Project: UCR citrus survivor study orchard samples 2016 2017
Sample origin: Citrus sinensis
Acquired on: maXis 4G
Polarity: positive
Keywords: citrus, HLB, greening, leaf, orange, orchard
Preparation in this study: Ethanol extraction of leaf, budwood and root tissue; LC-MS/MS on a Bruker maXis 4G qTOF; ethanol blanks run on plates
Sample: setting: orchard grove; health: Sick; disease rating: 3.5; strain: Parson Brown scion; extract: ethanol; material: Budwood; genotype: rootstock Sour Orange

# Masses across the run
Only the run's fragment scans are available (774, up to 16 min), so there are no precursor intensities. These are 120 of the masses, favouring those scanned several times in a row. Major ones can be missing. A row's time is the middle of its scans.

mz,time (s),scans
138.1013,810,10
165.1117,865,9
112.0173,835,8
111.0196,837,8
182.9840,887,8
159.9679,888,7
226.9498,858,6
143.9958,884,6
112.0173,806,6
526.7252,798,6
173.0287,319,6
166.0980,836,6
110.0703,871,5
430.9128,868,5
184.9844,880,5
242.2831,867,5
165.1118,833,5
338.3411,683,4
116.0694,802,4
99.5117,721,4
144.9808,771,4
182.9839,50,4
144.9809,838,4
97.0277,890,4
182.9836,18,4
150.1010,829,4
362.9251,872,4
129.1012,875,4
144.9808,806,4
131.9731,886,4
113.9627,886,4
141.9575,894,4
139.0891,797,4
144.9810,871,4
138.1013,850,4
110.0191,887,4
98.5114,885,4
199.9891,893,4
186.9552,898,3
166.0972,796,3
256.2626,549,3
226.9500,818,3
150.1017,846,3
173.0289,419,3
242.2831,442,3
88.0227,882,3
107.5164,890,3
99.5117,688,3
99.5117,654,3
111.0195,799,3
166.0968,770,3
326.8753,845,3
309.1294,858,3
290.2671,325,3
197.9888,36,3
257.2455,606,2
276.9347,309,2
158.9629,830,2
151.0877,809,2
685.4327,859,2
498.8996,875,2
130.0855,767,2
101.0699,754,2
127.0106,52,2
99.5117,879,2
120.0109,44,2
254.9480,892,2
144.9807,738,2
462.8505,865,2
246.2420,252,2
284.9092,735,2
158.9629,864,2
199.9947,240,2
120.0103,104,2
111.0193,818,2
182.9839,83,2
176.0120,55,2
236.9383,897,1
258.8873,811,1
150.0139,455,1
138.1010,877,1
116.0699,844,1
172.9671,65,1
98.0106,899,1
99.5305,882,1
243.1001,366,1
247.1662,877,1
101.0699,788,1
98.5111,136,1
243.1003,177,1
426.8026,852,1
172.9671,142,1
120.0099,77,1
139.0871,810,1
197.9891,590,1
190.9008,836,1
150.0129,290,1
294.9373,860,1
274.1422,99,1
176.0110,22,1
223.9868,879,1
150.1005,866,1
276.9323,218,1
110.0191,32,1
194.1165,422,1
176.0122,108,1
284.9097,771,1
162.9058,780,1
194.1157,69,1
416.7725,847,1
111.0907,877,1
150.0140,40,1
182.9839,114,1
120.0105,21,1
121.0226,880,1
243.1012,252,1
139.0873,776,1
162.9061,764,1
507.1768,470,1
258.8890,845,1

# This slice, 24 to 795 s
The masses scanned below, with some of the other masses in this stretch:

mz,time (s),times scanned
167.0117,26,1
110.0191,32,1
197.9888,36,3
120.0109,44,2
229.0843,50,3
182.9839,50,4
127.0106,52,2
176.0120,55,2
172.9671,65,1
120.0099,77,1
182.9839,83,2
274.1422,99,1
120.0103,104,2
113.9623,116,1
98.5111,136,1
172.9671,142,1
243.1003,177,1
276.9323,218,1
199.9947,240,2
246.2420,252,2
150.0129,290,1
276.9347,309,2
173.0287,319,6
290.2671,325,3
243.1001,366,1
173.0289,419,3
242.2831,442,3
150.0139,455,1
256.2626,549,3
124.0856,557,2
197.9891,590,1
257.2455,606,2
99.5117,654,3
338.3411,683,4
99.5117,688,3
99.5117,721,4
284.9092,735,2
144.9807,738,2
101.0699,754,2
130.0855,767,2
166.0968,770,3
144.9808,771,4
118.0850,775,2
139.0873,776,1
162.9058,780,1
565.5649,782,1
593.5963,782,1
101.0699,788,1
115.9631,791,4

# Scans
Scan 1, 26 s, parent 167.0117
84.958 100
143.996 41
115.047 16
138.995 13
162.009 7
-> Likely calcium adduct ion: CaC5H7N2O2+. This scan alone may not settle the call. Estimated probability 0.76.

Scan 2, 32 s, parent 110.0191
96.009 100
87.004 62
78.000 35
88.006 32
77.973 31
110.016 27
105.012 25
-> Reads as inorganic or metal-containing ion. This scan alone may not settle the call. Estimated probability 0.77.

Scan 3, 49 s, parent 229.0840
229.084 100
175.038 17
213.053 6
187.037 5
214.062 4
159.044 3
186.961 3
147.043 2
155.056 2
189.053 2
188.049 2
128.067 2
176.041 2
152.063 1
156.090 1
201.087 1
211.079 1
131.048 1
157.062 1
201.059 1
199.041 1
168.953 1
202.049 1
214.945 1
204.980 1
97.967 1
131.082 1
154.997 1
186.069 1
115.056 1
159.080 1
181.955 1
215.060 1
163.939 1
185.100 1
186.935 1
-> Ion formula C14H13O3+; adduct and structure open. This scan alone may not settle the call. Estimated probability 0.97.
Assigned peaks:
- 131.048: C9H7O+ (loss of C5H6O2)
- 147.043: C9H7O2+ (loss of C5H6O)
- 159.044: C10H7O2+ (loss of C4H6O)
- 159.080: C11H11O+ (loss of C3H2O2)
- 175.038: C10H7O3+ (loss of C4H6)
- 213.053: C13H9O3+ (loss of CH4)
- 229.084: precursor

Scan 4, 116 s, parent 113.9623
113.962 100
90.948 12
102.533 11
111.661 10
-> Likely iron adduct ion: FeC2H4NO+. This scan alone may not settle the call. Estimated probability 0.91.

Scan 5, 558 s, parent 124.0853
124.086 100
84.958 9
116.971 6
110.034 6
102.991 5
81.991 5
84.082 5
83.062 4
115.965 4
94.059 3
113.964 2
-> Reads as inorganic or metal-containing ion. This scan alone may not settle the call. Estimated probability 0.52.

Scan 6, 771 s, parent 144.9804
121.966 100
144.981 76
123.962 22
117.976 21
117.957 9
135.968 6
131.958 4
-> Reads as inorganic or metal-containing ion. Estimated probability 0.80.

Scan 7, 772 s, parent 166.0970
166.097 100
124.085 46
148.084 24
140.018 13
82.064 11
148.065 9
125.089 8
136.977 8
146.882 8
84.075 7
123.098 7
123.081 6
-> Ion formula C8H12N3O+; adduct and structure open. This scan alone may not settle the call.

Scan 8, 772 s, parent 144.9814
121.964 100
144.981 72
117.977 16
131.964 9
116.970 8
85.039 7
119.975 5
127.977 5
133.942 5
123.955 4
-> Reads as inorganic or metal-containing ion. This scan alone may not settle the call. Estimated probability 0.77.

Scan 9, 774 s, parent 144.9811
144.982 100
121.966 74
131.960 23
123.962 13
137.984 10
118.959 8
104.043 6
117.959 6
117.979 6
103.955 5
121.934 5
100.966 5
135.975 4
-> Reads as inorganic or metal-containing ion. Estimated probability 0.80.

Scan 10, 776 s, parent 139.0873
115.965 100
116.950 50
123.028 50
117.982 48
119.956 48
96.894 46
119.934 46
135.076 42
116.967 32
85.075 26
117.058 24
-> Ion formula probably C7H11N2O+. This scan alone may not settle the call.

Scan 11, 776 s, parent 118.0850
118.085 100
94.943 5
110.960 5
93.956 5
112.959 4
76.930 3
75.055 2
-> Ion formula probably C5H12NO2+. This scan alone may not settle the call.

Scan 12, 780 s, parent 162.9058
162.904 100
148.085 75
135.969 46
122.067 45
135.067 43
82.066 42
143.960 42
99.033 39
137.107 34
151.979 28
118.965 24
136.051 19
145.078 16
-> Unassigned.

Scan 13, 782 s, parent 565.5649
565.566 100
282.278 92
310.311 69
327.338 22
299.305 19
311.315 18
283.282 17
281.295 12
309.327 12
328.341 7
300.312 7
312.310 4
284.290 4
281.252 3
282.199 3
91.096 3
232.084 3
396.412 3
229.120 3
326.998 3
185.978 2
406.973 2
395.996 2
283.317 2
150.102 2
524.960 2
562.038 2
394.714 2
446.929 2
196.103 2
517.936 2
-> [M+H]+ of C36H72N2O2; probably N-[2-(hexadecanoylamino)ethyl]octadecanamide, CCCCCCCCCCCCCCCCCC(=O)NCCNC(=O)CCCCCCCCCCCCCCC or a near isomer. Estimated probability 0.71.
Assigned peaks:
- 281.295: C18H37N2+
- 282.278: C18H36NO+
- 299.305: C18H39N2O+
- 309.327: C20H41N2+
- 310.311: C20H40NO+
- 327.338: C20H43N2O+
- 565.566: precursor

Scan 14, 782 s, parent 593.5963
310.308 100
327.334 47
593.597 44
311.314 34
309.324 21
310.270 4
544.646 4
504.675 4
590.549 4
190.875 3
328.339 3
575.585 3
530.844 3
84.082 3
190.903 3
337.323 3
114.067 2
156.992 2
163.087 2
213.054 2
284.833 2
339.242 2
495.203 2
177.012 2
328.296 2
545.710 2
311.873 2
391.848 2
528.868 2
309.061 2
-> [M+H]+ of C38H76N2O2; probably CCCCCCCCCCCCCCCCCC(=O)NCCNC(=O)CCCCCCCCCCCCCCCCC or a near isomer. Estimated probability 0.72. Class: Fatty Acyls.
Assigned peaks:
- 309.324: C20H41N2+
- 310.308: C20H40NO+
- 327.334: C20H43N2O+
- 593.597: precursor

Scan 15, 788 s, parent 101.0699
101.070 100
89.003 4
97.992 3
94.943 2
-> Ion formula probably C4H9N2O+. This scan alone may not settle the call.

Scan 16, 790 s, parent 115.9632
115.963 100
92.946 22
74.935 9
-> Reads as inorganic or metal-containing ion. This scan alone may not settle the call. Estimated probability 0.76.

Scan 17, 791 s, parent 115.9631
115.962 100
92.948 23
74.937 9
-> Reads as inorganic or metal-containing ion. This scan alone may not settle the call. Estimated probability 0.77.

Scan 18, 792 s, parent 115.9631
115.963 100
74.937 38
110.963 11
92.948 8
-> Reads as inorganic or metal-containing ion. This scan alone may not settle the call. Estimated probability 0.76.

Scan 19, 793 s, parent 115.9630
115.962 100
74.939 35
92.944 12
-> Reads as inorganic or metal-containing ion. This scan alone may not settle the call. Estimated probability 0.76.

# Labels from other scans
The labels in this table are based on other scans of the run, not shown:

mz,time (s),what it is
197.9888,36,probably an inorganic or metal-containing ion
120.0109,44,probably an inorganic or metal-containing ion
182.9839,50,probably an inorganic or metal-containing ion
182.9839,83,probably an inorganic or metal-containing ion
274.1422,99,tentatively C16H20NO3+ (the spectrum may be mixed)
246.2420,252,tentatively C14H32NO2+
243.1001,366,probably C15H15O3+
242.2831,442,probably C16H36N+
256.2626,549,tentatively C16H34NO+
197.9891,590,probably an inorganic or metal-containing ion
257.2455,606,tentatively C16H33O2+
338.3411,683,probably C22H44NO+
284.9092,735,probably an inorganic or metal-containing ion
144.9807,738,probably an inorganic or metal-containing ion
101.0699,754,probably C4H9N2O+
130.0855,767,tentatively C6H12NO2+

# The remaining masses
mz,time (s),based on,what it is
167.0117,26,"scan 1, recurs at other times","probably a calcium adduct ion (perhaps background, or a peak's tail)"
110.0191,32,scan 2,probably an inorganic or metal-containing ion
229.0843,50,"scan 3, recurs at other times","probably C14H13O3+ (perhaps background, or a peak's tail)"
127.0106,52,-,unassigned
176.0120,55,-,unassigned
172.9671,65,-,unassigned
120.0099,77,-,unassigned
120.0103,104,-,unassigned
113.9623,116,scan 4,probably an iron adduct ion
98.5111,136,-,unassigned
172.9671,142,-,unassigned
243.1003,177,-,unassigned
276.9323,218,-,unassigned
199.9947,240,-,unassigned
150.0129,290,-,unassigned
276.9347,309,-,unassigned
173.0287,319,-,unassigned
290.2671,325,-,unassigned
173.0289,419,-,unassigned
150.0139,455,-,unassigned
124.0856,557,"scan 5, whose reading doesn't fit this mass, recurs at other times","unassigned (perhaps background, or a peak's tail)"
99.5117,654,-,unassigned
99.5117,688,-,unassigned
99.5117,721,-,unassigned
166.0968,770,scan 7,probably C8H12N3O+
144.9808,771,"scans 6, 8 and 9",probably an inorganic or metal-containing ion
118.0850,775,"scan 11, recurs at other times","tentatively C5H12NO2+ (perhaps background, or a peak's tail)"
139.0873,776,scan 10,tentatively C7H11N2O+
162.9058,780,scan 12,unassigned
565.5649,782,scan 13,"likely N-[2-(hexadecanoylamino)ethyl]octadecanamide or an isomer, C36H72N2O2 [M+H]+, usually a lab contaminant"
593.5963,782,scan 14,"likely CCCCCCCCCCCCCCCCCC(=O)NCCNC(=O)CCCCCCCCCCCCCCCCC or an isomer, C38H76N2O2 [M+H]+, usually a lab contaminant"
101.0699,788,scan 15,tentatively C4H9N2O+
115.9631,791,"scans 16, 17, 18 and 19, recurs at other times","probably an inorganic or metal-containing ion (perhaps background, or a peak's tail)"